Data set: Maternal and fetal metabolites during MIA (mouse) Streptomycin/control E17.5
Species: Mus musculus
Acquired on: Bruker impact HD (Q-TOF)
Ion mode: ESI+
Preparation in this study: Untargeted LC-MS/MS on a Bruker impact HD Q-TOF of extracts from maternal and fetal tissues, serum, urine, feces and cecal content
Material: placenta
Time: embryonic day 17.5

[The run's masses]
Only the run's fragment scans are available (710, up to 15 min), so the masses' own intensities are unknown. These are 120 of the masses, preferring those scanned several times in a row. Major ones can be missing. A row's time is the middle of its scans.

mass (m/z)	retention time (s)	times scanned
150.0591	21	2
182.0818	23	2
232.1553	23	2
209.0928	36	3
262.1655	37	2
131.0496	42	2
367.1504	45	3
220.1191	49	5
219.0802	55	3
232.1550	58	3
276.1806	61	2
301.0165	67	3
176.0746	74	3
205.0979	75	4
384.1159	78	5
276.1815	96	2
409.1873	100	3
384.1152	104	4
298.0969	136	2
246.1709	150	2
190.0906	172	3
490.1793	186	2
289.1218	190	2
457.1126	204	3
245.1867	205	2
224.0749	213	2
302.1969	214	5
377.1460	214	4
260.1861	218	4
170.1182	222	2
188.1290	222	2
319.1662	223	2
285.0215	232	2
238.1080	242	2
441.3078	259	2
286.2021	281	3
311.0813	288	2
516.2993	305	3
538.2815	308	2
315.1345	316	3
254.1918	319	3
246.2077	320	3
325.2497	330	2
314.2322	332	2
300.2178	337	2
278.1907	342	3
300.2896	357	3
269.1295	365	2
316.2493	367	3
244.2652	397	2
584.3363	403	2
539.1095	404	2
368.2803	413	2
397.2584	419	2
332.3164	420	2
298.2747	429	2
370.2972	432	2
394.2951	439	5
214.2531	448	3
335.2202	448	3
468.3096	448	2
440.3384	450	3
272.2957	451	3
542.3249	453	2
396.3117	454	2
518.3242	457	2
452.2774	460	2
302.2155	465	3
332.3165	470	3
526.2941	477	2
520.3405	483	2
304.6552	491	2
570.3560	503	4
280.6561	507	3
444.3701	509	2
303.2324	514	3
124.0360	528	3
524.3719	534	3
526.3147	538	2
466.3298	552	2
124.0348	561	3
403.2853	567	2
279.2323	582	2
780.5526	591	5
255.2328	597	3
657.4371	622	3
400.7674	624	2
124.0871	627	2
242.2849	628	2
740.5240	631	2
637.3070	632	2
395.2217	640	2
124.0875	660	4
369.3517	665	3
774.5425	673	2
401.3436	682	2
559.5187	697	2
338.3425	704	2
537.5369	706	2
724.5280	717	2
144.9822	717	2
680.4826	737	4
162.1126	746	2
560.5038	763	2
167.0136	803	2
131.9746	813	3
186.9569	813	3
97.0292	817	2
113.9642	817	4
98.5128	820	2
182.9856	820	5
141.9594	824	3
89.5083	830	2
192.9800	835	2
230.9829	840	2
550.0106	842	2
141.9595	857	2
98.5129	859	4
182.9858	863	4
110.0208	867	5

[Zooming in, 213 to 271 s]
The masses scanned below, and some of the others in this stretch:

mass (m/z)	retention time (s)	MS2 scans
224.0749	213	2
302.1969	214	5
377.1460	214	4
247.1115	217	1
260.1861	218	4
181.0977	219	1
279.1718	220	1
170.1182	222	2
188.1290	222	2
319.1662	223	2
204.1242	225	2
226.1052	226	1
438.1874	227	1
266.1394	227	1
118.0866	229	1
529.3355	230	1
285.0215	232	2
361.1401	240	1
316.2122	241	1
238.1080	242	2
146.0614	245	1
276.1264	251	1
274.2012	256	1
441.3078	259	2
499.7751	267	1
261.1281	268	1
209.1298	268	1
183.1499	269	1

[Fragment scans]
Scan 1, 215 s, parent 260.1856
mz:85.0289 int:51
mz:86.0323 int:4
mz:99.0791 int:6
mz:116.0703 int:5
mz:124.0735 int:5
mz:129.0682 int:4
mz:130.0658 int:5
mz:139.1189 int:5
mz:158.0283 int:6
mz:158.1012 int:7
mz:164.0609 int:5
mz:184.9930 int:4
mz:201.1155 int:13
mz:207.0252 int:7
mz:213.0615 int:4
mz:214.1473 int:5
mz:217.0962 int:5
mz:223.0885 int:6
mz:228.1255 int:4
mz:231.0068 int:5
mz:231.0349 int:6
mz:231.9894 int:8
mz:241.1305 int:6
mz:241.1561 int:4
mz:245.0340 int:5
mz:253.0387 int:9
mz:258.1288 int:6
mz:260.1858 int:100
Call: The ion is C13H26NO4+.

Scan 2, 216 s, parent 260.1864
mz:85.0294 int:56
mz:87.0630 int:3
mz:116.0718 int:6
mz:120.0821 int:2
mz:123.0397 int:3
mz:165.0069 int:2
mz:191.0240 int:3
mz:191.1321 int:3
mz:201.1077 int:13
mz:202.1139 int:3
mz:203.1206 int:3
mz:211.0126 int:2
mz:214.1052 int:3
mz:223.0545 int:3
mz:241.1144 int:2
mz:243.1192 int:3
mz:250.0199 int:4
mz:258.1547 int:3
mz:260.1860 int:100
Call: Ion formula probably C13H26NO4+. Estimated probability 0.89.
Peaks: m/z 260.1860 C13H26NO4+ precursor; m/z 116.0718 C5H10NO2+; m/z 85.0294 C4H5O2+

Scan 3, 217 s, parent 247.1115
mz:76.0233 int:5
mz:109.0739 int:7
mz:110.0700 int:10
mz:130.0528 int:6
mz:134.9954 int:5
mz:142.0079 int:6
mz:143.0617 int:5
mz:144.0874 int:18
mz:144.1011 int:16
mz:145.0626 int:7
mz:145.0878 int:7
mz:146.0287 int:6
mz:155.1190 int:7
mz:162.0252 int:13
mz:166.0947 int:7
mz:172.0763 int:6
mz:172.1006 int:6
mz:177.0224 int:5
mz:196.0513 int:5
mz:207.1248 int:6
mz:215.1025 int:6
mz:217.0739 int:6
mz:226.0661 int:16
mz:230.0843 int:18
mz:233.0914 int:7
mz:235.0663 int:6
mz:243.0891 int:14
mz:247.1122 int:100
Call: The ion is C10H19N2O3S+. This scan alone may not settle the call.

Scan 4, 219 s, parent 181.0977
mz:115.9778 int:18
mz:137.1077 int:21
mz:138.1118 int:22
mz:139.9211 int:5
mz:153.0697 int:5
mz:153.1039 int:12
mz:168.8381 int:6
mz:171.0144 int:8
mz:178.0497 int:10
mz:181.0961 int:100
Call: Losses from the precursor: CO to 153.1039, CO2 to 137.1077. By mass alone: 137.1077 C8H13N2+.

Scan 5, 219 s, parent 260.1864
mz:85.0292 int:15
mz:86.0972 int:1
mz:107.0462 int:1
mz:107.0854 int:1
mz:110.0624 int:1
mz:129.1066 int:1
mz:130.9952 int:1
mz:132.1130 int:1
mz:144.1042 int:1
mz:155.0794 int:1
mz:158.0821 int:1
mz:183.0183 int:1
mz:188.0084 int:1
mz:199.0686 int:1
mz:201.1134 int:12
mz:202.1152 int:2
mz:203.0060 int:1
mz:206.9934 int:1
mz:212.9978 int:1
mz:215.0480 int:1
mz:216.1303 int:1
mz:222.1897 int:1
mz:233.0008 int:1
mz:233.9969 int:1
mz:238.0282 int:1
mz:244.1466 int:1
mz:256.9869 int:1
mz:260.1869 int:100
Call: The ion is C13H26NO4+. Estimated probability 0.99. Likely class: Fatty Acyls.
Peaks: m/z 260.1869 C13H26NO4+ precursor; m/z 201.1134 C10H17O4+ loss of C3H9N; m/z 158.0821 C7H12NO3+; m/z 107.0854 C8H11+; m/z 86.0972 C5H12N+; m/z 85.0292 C4H5O2+

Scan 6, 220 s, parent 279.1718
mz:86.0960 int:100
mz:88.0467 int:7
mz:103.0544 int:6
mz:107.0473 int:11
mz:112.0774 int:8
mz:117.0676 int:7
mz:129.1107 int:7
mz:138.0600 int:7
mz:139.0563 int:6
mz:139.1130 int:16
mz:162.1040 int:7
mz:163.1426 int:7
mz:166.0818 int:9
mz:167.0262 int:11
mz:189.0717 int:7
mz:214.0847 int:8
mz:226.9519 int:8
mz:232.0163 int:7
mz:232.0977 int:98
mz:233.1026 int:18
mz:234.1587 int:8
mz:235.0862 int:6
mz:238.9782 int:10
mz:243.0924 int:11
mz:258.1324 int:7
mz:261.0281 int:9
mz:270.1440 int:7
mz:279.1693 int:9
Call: The ion is C15H23N2O3+. This scan alone may not settle the call.

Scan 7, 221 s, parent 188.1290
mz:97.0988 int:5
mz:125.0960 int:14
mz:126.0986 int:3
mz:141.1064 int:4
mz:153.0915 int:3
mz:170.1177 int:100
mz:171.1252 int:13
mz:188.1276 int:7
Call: C9H18NO3+; most likely C9H17NO3 as [M+H]+. No structure assigned. This scan alone may not settle the call. Estimated probability 0.80.
Peaks: m/z 188.1276 C9H18NO3+ precursor; m/z 170.1177 C9H16NO2+ loss of H2O; m/z 125.0960 C8H13O+ loss of CH5NO2

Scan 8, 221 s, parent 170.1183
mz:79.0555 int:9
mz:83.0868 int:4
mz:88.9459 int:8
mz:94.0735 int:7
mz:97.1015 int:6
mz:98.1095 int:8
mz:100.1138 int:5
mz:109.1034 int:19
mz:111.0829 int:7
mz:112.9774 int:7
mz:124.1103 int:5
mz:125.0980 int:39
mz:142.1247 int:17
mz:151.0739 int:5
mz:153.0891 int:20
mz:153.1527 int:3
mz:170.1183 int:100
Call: The ion is C9H16NO2+.

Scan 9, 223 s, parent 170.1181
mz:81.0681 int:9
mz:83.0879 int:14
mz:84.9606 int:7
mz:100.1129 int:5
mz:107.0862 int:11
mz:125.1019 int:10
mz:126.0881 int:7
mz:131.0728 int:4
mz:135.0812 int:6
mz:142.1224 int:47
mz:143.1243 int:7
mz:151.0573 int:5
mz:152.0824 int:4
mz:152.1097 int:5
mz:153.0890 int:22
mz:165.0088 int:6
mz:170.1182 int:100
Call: C9H16NO2+; most likely C9H15NO2 as [M+H]+. No structure assigned.

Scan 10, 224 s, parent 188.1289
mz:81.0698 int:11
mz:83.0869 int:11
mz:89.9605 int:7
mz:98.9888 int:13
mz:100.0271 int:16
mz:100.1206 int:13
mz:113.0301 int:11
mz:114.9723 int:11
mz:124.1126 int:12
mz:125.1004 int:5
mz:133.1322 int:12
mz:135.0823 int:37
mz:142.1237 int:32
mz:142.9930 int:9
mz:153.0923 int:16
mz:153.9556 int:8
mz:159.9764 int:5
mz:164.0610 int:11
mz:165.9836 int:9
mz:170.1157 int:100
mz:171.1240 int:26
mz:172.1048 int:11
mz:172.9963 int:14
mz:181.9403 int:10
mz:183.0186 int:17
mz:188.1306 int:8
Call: Ion formula probably C9H18NO3+.

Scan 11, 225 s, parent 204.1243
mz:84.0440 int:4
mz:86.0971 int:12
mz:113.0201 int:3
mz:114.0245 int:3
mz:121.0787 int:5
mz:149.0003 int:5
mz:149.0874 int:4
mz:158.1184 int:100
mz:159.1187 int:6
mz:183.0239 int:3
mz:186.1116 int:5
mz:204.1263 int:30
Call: Ion formula probably C9H18NO4+. Estimated probability 0.87. Likely class: Carboxylic acids and derivatives. This scan alone may not settle the call.
Peaks: m/z 204.1263 C9H18NO4+ precursor; m/z 158.1184 C8H16NO2+ loss of CH2O2; m/z 86.0971 C5H12N+

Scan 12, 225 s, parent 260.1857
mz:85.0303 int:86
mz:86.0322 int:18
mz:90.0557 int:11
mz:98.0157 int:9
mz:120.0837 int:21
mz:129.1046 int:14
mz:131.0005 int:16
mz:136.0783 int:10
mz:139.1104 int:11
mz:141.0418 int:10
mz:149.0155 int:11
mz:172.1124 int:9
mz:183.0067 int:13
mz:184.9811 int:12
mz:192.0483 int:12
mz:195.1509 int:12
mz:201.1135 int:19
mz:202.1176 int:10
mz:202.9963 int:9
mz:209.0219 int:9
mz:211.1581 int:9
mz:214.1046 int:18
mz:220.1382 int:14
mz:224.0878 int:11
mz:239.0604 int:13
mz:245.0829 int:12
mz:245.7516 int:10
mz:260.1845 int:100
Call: Losses from the precursor: C3H9N to 201.1135. By mass alone: 90.0557 C3H8NO2+.

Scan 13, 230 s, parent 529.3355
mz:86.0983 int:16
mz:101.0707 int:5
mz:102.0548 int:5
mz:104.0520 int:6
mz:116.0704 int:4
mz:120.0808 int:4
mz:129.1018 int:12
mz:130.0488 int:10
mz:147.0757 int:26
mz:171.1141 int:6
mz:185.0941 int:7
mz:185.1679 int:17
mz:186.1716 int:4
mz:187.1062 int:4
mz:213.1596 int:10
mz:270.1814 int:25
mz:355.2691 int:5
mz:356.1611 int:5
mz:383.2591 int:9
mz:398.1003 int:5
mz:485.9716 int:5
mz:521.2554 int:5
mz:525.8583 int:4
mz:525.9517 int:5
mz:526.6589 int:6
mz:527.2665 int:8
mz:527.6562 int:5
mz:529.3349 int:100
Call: By mass alone: 171.1141 C8H15N2O2+, 120.0808 C8H10N+, 102.0548 C4H8NO2+. Commonly read as 120.0808 (phenylalanine immonium), though other structures fit.

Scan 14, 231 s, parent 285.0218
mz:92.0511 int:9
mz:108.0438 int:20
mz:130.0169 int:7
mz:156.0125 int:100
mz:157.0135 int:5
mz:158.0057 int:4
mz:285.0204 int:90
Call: [M+H]+ of Sulfachloropyridazine (C10H9ClN4O2S); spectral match. Nc1ccc(S(=O)(=O)Nc2ccc(Cl)nn2)cc1 Ambiguous: Sulfaclozine (Nc1ccc(S(=O)(=O)Nc2cncc(Cl)n2)cc1) fits too. (Benzenoids > Benzene and substituted derivatives).
Peaks: m/z 285.0204 C10H10ClN4O2S+ precursor; m/z 156.0125 C6H6NO2S+; m/z 130.0169 C4H5ClN3+; m/z 108.0438 C4H4N4+•

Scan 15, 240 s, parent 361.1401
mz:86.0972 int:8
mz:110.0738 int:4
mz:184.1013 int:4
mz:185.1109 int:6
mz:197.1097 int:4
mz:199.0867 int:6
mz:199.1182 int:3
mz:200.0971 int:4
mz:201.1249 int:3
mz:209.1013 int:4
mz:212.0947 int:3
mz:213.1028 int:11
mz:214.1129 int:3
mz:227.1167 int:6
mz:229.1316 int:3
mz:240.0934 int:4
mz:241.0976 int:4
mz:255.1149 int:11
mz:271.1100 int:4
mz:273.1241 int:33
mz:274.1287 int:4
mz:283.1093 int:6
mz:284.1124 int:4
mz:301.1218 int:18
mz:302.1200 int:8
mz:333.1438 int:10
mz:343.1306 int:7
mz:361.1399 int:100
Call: C18H21N2O6+; most likely C18H20N2O6 as [M+H]+. No structure assigned. Estimated probability 0.90.
Possible structures for C18H20N2O6 [M+H]+ (probability): 9% CC1=C(CCC(=O)O)C(=Cc2[nH]c(C=O)c(C)c2CCC(=O)O)NC1=O (in silico); 3% Cc1c(-c2[nH]c(C=O)c(CCC(=O)O)c2C)[nH]c(C=O)c1CCC(=O)O (in silico); 3% Cc1c(C=O)[nH]c(-c2[nH]c(C=O)c(C)c2CCC(=O)O)c1CCC(=O)O (in silico); 85% not listed
Peaks: m/z 361.1399 C18H21N2O6+ precursor; m/z 343.1306 C18H19N2O5+ loss of H2O; m/z 283.1093 C16H15N2O3+ loss of C2H6O3; m/z 273.1241 C15H17N2O3+ loss of C3H4O3; m/z 271.1100 C15H15N2O3+ loss of C3H6O3; m/z 255.1149 C15H15N2O2+; m/z 241.0976 C14H13N2O2+; m/z 227.1167 C11H17NO4+•; m/z 213.1028 C13H13N2O+; m/z 212.0947 C13H12N2O+•; m/z 199.0867 C12H11N2O+; m/z 184.1013 C12H12N2+•; m/z 86.0972 C5H12N+

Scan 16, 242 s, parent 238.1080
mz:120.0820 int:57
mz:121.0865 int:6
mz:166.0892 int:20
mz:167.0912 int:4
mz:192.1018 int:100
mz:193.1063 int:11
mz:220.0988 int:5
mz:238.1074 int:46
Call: Ion formula probably C12H16NO4+. This scan alone may not settle the call.

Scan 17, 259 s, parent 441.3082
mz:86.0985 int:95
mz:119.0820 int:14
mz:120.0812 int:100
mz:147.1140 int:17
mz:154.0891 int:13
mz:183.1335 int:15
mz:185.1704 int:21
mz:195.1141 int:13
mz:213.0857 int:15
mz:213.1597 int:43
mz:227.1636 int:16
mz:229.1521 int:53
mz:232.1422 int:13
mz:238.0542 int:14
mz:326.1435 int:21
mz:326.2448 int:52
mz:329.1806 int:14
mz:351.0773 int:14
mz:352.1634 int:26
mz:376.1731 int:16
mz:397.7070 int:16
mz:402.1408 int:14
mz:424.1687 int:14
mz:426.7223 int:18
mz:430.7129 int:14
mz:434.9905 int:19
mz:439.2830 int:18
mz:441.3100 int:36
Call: By mass alone: 147.1140 C6H15N2O2+, 120.0812 C8H10N+, 119.0820 C4H11N2O2+. Commonly read as 120.0812 (phenylalanine immonium), though other structures fit.

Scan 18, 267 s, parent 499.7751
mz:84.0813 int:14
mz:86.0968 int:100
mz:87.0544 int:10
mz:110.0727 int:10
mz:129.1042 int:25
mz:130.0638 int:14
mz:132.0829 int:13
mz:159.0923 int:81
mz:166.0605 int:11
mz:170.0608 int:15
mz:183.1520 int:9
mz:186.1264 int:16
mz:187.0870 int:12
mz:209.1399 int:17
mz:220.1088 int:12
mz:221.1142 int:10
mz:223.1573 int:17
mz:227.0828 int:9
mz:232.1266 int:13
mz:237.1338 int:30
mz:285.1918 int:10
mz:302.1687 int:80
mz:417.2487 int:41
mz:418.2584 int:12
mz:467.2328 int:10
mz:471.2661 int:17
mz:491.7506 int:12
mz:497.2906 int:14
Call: By mass alone: 159.0923 C10H11N2+, 86.0968 C5H12N+, 84.0813 C5H10N+. Commonly read as 159.0923 (tryptophan immonium), 86.0968 (leucine or isoleucine immonium), though other structures fit.

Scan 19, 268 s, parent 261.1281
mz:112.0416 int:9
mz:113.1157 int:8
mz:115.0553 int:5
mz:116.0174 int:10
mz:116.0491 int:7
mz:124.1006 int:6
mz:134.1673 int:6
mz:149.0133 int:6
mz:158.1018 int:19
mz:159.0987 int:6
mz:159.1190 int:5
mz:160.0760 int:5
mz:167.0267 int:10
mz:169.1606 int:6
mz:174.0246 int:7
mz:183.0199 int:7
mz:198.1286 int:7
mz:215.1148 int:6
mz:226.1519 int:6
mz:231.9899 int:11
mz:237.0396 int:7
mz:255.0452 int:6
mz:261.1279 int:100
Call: Ion formula probably C11H21N2O3S+. This scan alone may not settle the call.

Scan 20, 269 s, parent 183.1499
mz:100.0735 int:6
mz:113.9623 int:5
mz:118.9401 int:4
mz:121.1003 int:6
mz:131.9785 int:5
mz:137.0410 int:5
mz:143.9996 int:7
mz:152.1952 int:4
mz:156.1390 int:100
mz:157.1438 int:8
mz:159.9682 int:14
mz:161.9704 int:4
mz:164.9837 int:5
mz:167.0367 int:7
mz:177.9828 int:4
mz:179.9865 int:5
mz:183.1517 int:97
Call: Losses from the precursor: HCN to 156.1390. By mass alone: 156.1390 C9H18NO+.

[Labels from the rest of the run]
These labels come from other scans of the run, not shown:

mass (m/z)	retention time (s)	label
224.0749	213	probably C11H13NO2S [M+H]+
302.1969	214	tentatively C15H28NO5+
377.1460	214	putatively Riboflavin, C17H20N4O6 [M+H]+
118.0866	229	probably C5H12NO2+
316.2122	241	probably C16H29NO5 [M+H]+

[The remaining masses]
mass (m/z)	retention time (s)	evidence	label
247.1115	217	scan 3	probably C10H19N2O3S+
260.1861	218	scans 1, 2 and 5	probably C13H26NO4+
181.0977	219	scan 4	unlabelled
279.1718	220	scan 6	probably C15H23N2O3+
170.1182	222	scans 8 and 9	probably C9H15NO2 [M+H]+
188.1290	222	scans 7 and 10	probably C9H17NO3 [M+H]+
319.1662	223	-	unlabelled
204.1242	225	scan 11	tentatively C9H18NO4+
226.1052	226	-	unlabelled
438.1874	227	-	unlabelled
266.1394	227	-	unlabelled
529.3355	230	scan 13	unlabelled
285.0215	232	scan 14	putatively Sulfachloropyridazine or an isomer, C10H9ClN4O2S [M+H]+, often an added standard
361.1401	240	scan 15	probably C18H20N2O6 [M+H]+
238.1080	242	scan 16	tentatively C12H16NO4+
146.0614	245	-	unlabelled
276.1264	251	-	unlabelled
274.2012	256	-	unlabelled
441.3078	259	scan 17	unlabelled
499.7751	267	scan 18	unlabelled
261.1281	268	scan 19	tentatively C11H21N2O3S+
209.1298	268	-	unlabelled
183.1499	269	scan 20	unlabelled